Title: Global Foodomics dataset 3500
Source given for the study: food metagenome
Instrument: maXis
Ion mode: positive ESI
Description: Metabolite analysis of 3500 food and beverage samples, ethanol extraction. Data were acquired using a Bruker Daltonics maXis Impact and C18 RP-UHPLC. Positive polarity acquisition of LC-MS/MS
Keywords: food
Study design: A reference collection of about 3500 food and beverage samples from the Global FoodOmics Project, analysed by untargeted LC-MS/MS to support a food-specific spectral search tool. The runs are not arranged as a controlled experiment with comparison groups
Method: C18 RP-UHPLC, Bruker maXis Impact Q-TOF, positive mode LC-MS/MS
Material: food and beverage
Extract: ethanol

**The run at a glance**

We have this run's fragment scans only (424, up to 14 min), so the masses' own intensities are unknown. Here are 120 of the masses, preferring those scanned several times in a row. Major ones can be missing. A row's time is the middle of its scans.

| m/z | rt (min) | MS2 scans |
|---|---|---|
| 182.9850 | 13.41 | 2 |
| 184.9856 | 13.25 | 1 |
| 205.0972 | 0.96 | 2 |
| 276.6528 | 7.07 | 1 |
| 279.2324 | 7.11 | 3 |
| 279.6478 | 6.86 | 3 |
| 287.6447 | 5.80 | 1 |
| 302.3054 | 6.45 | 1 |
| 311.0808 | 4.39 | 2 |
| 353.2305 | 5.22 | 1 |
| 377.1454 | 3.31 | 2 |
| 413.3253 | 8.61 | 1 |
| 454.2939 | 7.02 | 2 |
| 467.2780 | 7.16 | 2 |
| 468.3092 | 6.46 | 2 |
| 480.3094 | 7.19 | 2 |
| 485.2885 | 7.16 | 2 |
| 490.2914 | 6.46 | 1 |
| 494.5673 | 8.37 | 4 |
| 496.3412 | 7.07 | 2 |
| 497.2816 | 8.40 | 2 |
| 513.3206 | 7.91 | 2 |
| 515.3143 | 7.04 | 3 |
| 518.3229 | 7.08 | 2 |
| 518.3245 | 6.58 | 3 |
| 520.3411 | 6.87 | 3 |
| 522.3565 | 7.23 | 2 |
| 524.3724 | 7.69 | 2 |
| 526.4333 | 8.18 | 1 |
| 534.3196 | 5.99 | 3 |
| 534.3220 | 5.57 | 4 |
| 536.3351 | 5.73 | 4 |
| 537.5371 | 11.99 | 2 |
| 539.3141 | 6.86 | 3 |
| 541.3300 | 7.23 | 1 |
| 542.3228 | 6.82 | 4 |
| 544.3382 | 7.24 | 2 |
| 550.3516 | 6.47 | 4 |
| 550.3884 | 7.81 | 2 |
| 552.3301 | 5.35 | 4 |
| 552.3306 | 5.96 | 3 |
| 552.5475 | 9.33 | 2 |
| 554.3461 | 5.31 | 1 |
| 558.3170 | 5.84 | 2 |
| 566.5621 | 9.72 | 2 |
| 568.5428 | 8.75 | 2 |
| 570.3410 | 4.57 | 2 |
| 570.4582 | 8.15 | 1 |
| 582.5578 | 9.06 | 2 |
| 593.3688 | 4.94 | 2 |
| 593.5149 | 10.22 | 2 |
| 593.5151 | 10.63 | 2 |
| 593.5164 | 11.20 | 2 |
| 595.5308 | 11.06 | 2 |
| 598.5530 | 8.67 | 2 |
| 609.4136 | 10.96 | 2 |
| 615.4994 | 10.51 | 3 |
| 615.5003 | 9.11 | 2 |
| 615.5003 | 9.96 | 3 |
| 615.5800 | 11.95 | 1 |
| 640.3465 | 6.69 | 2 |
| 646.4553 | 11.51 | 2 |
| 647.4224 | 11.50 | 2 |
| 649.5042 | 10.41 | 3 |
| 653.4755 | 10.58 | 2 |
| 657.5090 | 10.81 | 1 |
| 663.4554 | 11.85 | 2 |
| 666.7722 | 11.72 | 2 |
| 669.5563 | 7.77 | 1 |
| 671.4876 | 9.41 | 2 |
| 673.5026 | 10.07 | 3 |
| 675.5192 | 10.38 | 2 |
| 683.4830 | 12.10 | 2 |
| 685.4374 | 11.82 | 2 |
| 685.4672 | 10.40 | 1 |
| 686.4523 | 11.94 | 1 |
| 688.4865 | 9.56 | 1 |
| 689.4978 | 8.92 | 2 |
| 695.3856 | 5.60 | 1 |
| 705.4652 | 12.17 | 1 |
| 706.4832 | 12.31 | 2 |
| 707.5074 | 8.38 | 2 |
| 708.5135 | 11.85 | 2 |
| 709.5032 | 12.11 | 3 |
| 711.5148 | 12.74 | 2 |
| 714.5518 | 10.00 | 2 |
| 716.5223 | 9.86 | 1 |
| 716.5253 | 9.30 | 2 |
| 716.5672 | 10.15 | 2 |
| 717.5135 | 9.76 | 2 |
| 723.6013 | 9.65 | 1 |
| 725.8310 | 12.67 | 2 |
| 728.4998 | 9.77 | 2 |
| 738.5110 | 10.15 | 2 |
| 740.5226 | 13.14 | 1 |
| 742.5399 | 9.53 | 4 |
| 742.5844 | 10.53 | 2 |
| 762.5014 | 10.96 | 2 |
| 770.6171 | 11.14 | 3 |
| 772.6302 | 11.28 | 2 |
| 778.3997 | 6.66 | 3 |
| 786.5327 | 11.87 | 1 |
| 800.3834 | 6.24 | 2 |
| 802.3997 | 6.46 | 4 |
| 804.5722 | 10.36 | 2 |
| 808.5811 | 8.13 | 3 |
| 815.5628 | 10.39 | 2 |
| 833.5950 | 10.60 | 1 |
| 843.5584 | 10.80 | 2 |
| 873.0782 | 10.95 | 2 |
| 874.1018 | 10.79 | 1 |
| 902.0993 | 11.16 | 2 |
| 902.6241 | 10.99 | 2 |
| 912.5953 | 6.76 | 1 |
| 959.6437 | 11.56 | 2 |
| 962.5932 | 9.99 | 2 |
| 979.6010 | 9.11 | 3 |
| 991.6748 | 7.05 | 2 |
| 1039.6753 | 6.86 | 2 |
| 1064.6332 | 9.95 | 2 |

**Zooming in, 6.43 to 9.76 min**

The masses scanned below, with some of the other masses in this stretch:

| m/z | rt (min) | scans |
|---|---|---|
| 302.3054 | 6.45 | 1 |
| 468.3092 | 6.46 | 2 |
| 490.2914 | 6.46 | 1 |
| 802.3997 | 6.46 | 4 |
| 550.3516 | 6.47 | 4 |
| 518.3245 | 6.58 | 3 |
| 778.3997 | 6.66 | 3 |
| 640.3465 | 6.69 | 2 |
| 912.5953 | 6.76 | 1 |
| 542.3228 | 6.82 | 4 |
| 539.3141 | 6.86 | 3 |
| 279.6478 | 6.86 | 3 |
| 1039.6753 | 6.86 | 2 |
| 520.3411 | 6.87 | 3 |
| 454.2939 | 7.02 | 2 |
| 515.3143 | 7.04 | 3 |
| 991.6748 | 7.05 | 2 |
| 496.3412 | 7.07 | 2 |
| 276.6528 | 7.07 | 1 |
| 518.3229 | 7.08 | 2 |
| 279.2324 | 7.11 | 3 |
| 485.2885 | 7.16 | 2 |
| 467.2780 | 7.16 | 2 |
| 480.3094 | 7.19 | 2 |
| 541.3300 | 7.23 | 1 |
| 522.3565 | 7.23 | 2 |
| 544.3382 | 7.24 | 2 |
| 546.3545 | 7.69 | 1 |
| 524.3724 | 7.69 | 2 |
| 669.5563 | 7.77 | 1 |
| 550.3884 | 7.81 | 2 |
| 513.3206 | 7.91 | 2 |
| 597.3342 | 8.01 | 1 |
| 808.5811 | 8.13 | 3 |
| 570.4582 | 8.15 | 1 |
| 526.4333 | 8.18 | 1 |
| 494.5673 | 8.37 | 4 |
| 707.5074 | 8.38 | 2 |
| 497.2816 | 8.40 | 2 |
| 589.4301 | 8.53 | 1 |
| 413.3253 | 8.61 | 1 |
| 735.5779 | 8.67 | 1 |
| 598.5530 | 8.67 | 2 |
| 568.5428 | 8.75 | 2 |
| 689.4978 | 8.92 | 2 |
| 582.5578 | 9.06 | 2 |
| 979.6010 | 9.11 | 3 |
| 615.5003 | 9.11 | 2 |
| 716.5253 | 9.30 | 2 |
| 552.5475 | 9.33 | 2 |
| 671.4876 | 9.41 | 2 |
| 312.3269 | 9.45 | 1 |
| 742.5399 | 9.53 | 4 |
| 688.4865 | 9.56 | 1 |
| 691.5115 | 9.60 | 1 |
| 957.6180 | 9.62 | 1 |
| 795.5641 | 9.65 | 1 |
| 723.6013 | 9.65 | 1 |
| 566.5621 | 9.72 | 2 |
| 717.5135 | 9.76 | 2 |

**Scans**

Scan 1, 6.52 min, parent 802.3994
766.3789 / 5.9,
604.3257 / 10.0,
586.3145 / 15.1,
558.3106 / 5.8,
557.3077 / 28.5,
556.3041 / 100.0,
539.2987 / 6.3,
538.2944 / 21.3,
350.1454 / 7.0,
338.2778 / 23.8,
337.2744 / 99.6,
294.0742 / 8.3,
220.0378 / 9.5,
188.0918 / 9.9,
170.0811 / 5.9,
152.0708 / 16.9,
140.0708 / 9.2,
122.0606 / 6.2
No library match. No confident formula. Low-mass fragments fit 152.0708 C8H10NO2+, 140.0708 C7H10NO2+, 122.0606 C7H8NO+.

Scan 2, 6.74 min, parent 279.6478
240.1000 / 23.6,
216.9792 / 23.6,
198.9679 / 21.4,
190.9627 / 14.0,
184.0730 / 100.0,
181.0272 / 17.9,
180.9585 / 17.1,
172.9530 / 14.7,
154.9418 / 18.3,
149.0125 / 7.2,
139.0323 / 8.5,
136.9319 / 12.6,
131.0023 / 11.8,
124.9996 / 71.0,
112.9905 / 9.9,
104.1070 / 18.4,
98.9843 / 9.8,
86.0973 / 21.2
Likely inorganic or metal-containing ion. A better scan would help confirm this. (p = 0.68)

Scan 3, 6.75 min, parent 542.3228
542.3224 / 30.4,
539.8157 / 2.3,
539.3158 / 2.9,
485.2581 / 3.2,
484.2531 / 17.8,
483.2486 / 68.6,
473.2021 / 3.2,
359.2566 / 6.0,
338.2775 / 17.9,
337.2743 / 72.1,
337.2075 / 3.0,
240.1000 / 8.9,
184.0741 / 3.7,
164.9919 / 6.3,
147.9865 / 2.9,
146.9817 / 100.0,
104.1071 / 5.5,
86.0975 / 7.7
Ion C26H50NNaO7P+, likely [M+Na]+ of C26H50NO7P; structure open. (p = 1.00). Class: Glycerophospholipids.
Peak formulas, by exact mass: 104.1071 C5H14NO+; 146.9817 C2H5NaO4P+; 164.9919 C2H7NaO5P+; 337.2743 C21H37O3+; 483.2486 C23H41NaO7P+ (C3H9N lost)

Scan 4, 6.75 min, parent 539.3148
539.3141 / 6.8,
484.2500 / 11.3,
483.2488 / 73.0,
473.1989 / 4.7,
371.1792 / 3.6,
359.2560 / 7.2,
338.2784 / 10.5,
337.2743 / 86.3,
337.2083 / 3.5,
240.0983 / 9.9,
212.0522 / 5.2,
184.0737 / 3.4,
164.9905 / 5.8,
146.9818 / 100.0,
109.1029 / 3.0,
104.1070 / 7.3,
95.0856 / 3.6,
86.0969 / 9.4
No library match. No confident formula. Low-mass fragments fit 104.1070 C5H14NO+, 86.0969 C5H12N+.

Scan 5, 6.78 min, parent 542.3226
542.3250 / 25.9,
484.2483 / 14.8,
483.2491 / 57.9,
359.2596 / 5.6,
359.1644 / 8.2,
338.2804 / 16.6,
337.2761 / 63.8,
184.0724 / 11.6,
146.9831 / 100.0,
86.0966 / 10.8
Ion formula C26H50NNaO7P+; adduct and structure open. (p = 1.00). Class: Glycerophospholipids.
Peak formulas, by exact mass: 86.0966 C5H12N+; 359.2596 C23H35O3+; 483.2491 C23H41NaO7P+ (C3H9N lost); 542.3250 C26H50NNaO7P+ precursor

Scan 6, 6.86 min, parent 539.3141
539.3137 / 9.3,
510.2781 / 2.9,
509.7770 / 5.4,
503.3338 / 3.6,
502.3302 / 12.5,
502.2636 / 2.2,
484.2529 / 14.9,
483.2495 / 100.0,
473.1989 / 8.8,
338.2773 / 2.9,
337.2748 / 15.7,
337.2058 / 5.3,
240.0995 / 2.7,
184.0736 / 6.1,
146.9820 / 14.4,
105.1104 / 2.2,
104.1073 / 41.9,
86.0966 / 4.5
Tentative composition C27H49NaO7P+. This ion alone may not settle the call. (p = 0.52).
Peak formulas, by exact mass: 146.9820 C2H5NaO4P+; 337.2748 C21H37O3+; 483.2495 C23H41NaO7P+ (C4H8 lost); 539.3137 C27H49NaO7P+ precursor

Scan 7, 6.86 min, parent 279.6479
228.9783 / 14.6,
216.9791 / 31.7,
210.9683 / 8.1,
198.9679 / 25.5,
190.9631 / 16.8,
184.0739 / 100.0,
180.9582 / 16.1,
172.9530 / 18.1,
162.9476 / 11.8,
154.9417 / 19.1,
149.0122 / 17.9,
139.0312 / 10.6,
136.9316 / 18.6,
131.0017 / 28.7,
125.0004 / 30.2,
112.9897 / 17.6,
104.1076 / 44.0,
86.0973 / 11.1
Likely inorganic or metal-containing ion. A better scan would help confirm this. (p = 0.63)

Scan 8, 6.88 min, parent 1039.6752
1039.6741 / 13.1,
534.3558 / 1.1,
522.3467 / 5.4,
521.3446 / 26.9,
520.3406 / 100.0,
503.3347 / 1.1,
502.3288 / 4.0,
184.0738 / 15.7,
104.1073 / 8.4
Elutes with scan 3, and the two masses fit one molecule, C26H50NO7P, as [M+Na]+ there and [2M+H]+ here. That would make the ion C52H101N2O14P2+.

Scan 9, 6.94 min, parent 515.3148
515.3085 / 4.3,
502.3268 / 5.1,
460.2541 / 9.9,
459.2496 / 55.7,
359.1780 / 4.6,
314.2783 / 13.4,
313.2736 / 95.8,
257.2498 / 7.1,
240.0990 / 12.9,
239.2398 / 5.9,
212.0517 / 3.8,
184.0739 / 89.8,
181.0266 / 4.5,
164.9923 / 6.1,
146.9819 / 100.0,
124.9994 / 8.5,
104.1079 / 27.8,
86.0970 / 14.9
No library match. No confident formula. Losses from the precursor: C4H8 to 459.2496. Low-mass fragments fit 104.1079 C5H14NO+, 86.0970 C5H12N+. Often a marker: 104.1079 (choline); isomers are possible.

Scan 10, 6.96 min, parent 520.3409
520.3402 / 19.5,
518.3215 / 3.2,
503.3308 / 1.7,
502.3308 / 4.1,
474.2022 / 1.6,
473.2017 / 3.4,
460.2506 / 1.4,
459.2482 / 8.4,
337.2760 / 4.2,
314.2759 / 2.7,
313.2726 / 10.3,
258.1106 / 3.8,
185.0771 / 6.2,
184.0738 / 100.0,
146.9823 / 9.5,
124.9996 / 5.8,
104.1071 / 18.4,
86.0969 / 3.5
This mass peaks at the same time as that of scan 3, and together they fit one molecule, C26H50NO7P, as [M+Na]+ there and [M+H]+ here. Tentatively the lipid LPC 18:2 (C26H50NO7P, [M+H]+). (p = 0.54).
Peak formulas, by exact mass: 104.1071 C5H14NO+; 124.9996 C2H6O4P+; 313.2726 C19H37O3+; 502.3308 C26H49NO6P+ (H2O lost); 520.3402 C26H51NO7P+ precursor

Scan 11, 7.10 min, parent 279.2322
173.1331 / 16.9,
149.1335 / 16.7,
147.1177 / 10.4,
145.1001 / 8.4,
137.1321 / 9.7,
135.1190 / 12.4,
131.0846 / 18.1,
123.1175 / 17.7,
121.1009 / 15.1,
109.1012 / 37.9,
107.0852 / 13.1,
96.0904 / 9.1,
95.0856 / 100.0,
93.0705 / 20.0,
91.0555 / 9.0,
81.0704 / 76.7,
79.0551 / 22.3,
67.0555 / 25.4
Probably FA 18:3, C18H30O2, as [M+H]+. (p = 0.81).
Peak formulas, by exact mass: 79.0551 C6H7+; 81.0704 C6H9+; 93.0705 C7H9+; 95.0856 C7H11+; 107.0852 C8H11+; 109.1012 C8H13+; 121.1009 C9H13+; 123.1175 C9H15+; 137.1321 C10H17+; 147.1177 C11H15+; 149.1335 C11H17+

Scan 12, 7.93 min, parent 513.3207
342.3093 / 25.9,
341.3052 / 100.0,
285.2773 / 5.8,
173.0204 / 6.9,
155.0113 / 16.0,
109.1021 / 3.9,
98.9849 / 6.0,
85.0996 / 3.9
Probably LPG 18:0, C24H49O9P, as [M+H]+. (p = 0.73).
Peak formulas, by exact mass: 98.9849 H4O4P+; 155.0113 C3H8O5P+; 173.0204 C3H10O6P+; 285.2773 C18H37O2+; 341.3052 C21H41O3+

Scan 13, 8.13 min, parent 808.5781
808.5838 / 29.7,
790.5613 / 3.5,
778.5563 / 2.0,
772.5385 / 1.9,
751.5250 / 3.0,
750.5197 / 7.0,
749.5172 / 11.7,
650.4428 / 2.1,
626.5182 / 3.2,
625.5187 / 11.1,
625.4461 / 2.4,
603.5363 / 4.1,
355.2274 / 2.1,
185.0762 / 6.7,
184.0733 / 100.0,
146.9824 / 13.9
Probably PC 38:6, C46H80NO8P, as [M+H]+. What was isolated is the M+2 isotope of that ion. (p = 0.78)

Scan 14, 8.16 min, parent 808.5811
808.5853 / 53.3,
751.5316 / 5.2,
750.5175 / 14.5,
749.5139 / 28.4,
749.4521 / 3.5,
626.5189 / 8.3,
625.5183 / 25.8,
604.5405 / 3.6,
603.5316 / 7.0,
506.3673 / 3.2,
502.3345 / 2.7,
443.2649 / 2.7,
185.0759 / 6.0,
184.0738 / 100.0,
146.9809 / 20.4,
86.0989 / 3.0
Tentatively the lipid PC 38:5 (C46H82NO8P, [M+H]+). A better scan would help confirm this. (p = 0.51).
Peak formulas, by exact mass: 603.5316 C39H71O4+; 749.5139 C43H74O8P+ (C3H9N lost); 750.5175 C43H75O8P+•; 808.5853 C46H83NO8P+ precursor

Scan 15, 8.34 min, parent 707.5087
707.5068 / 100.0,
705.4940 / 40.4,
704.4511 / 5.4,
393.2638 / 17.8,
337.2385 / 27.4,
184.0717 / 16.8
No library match. Tentative formulas, best first: C39H72NaO9+, score 0.13.

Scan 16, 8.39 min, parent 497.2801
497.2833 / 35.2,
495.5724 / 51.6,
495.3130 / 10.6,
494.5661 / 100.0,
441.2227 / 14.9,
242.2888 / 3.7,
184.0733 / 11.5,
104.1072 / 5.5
Ion formula C28H43NaO4P+; adduct and structure open. This ion alone may not settle the call. Some main peaks are unassigned, so the spectrum may be mixed.

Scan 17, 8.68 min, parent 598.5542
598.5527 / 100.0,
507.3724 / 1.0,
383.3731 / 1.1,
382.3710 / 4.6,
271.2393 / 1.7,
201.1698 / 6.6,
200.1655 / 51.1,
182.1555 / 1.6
Tentative composition C35H72N3O4+. (p = 0.50).
Peak formulas, by exact mass: 200.1655 C11H22NO2+; 598.5527 C35H72N3O4+ precursor

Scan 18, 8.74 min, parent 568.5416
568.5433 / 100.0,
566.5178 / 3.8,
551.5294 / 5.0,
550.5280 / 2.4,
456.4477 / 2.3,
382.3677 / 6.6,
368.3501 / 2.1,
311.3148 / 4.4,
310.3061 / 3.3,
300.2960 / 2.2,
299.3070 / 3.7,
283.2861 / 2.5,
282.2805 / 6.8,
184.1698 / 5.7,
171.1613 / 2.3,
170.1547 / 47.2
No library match. Tentative formulas, best first: C34H70N3O3+, score 0.20. Low-mass fragments fit 170.1547 C10H20NO+.

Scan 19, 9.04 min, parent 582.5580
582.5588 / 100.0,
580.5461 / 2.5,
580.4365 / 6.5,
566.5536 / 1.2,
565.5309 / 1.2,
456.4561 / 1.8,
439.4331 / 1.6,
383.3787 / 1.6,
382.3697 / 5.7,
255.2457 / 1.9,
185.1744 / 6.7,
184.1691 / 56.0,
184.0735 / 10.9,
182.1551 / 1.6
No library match. Tentative formulas, best first: C35H72N3O3+, score 0.53. Top candidate: [M+H]+ of C35H71N3O3. Under C35H72N3O3+: assigned ions: 382.3697 C24H48NO2+, 184.1691 C11H22NO+.

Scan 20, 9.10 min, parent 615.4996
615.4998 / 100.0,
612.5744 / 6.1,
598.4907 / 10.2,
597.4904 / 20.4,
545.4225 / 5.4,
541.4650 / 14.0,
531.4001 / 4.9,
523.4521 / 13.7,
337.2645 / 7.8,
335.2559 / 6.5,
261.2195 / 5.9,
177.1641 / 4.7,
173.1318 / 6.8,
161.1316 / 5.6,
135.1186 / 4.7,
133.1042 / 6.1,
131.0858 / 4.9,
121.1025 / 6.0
Tentative composition C39H67O5+.

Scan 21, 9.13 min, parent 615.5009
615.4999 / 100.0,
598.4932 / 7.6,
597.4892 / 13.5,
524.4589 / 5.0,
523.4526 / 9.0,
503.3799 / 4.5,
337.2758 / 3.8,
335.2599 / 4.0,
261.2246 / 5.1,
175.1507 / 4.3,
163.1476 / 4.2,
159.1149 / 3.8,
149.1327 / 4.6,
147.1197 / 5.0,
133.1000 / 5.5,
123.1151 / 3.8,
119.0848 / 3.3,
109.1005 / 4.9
Tentative composition C39H67O5+.

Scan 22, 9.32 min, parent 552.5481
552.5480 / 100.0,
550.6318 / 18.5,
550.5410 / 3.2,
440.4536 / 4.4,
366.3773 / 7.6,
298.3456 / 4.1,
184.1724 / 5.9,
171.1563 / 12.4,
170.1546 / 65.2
Ion C34H70N3O2+, likely [M+H]+ of C34H69N3O2; structure open. (p = 0.75). Class: Fatty Acyls. A better scan would help confirm this.
Peak formulas, by exact mass: 170.1546 C10H20NO+; 298.3456 C20H44N+

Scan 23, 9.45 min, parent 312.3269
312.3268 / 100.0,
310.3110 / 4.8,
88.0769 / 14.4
Ion formula C20H42NO+; adduct and structure open. A better scan would help confirm this.

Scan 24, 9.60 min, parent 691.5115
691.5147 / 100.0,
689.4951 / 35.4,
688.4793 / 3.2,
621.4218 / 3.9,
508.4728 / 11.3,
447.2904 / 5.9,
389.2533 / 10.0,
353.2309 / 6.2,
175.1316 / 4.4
Tentative composition C39H72NaO8+. A better scan would help confirm this.

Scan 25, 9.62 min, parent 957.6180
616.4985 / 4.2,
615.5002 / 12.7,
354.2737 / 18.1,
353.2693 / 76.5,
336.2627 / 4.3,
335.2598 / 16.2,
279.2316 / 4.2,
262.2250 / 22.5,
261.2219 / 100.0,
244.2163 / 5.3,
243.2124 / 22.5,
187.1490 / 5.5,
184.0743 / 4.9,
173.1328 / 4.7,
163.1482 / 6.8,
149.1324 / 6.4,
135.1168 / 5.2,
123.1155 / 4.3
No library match. No confident formula. Low-mass fragments fit 163.1482 C12H19+, 149.1324 C11H17+, 135.1168 C10H15+.

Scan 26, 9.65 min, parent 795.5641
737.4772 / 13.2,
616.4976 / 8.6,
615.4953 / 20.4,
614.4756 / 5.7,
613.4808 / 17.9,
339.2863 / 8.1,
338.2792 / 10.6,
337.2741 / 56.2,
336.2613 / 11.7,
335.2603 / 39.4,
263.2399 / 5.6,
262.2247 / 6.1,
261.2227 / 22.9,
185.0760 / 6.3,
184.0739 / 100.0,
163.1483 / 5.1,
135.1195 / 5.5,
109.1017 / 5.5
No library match. No confident formula. Low-mass fragments fit 163.1483 C12H19+, 109.1017 C8H13+.

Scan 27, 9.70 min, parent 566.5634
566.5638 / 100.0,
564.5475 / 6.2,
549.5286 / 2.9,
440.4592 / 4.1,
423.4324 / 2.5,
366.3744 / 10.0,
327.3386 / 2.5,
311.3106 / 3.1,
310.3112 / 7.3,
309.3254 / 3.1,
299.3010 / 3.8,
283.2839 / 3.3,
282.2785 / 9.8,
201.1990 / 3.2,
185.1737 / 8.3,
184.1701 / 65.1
Ion C35H72N3O2+, likely [M+H]+ of C35H71N3O2; structure open. A better scan would help confirm this. (p = 0.75).
Peak formulas, by exact mass: 184.1701 C11H22NO+; 282.2785 C18H36NO+; 309.3254 C20H41N2+; 310.3112 C20H40NO+; 366.3744 C24H48NO+; 566.5638 C35H72N3O2+ precursor
Structure candidates for C35H71N3O2 [M+H]+, most likely first: 10% CCCCCCCCCCCCCCCCCCCC(=O)NCCCCNCCCNC(=O)CCCCCCC (in silico); 90% something else

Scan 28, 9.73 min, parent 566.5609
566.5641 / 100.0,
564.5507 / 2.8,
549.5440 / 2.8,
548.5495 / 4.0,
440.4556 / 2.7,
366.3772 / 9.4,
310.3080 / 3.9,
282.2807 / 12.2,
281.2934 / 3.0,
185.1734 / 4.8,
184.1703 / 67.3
Tentative composition C35H72N3O2+. A better scan would help confirm this. (p = 0.70).
Peak formulas, by exact mass: 184.1703 C11H22NO+; 282.2807 C18H36NO+; 440.4556 C27H58N3O+; 548.5495 C35H70N3O+ (H2O lost); 566.5641 C35H72N3O2+ precursor

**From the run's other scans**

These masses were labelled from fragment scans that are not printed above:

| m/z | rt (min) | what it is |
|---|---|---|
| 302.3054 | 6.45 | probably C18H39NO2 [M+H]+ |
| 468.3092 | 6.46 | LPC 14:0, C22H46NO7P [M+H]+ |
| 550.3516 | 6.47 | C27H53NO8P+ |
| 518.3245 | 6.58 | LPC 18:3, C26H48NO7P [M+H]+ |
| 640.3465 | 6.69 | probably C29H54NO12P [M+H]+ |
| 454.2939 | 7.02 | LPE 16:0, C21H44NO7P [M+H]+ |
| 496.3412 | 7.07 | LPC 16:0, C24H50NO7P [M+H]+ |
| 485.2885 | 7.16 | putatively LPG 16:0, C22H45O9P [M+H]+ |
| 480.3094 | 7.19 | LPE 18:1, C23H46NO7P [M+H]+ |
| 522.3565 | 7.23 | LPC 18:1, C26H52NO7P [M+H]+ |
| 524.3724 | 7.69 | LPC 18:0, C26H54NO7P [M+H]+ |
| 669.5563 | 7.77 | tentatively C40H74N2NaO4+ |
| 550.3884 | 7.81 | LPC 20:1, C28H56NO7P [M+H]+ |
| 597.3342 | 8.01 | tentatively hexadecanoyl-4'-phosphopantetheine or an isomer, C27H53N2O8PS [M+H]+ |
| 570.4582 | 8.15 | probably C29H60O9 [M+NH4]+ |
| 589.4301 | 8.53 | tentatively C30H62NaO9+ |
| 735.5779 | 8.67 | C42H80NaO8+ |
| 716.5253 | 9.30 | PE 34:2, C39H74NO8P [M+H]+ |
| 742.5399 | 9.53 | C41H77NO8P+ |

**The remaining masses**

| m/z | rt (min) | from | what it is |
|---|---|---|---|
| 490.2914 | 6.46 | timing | probably [M+Na]+ of the molecule that gives 468.3092 (LPC 14:0) |
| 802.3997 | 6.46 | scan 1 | no label |
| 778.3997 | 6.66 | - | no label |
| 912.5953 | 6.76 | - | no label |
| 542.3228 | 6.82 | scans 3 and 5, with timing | probably [M+Na]+ of the molecule that gives 520.3411 (tentatively LPC 18:2) |
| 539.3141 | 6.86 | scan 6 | tentatively C27H49NaO7P+ |
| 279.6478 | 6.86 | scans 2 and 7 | probably an inorganic or metal-containing ion |
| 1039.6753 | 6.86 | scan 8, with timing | probably [2M+H]+ of the molecule that gives 520.3411 (tentatively LPC 18:2) |
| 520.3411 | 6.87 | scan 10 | tentatively LPC 18:2, C26H50NO7P [M+H]+ |
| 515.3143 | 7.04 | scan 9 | no label |
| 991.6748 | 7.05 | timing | probably [2M+H]+ of the molecule that gives 496.3412 (LPC 16:0) |
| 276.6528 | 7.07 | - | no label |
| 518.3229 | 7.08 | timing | probably [M+Na]+ of the molecule that gives 496.3412 (LPC 16:0) |
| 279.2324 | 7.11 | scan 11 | likely FA 18:3, C18H30O2 [M+H]+ |
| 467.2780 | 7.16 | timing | probably [M+H-H2O]+ of the molecule that gives 485.2885 (putatively LPG 16:0) |
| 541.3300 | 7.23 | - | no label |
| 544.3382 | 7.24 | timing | probably [M+Na]+ of the molecule that gives 522.3565 (LPC 18:1) |
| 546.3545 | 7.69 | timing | probably [M+Na]+ of the molecule that gives 524.3724 (LPC 18:0) |
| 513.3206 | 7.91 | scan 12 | likely LPG 18:0, C24H49O9P [M+H]+ |
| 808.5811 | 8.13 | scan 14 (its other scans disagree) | tentatively PC 38:5, C46H82NO8P [M+H]+ |
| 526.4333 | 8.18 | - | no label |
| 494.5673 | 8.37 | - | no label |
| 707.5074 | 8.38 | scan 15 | no label |
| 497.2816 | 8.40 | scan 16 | probably C28H43NaO4P+ (the spectrum may be mixed) |
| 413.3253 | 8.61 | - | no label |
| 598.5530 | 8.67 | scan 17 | tentatively C35H72N3O4+ |
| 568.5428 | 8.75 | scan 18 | no label |
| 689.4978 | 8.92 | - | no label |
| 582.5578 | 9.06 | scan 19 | no label |
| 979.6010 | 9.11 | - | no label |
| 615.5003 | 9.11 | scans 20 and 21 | tentatively C39H67O5+ |
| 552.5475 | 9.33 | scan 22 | probably C34H69N3O2 [M+H]+ |
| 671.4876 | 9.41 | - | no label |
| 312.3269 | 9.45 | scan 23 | probably C20H42NO+ |
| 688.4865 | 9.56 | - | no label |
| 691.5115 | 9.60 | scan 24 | tentatively C39H72NaO8+ |
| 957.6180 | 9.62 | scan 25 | no label |
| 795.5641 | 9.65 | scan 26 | no label |
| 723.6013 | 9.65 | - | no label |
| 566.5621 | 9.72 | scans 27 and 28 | probably C35H71N3O2 [M+H]+ |
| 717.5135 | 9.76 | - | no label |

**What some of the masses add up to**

- At 6.46 min, 2 masses probably come from one molecule, LPC 14:0 (C22H46NO7P): 468.3092 [M+H]+ and 490.2914 [M+Na]+.
- At 6.87 min, 3 masses probably come from one molecule, tentatively LPC 18:2 (C26H50NO7P): 520.3411 [M+H]+, 542.3228 [M+Na]+ and 1039.6753 [2M+H]+.
- At 7.07 min, 3 masses probably come from one molecule, LPC 16:0 (C24H50NO7P): 496.3412 [M+H]+, 518.3229 [M+Na]+ and 991.6748 [2M+H]+.
- At 7.16 min, 2 masses probably come from one molecule, putatively LPG 16:0 (C22H45O9P): 485.2885 [M+H]+ and 467.2780 [M+H-H2O]+.
- At 7.23 min, 2 masses probably come from one molecule, LPC 18:1 (C26H52NO7P): 522.3565 [M+H]+ and 544.3382 [M+Na]+.
- At 7.69 min, 2 masses probably come from one molecule, LPC 18:0 (C26H54NO7P): 524.3724 [M+H]+ and 546.3545 [M+Na]+.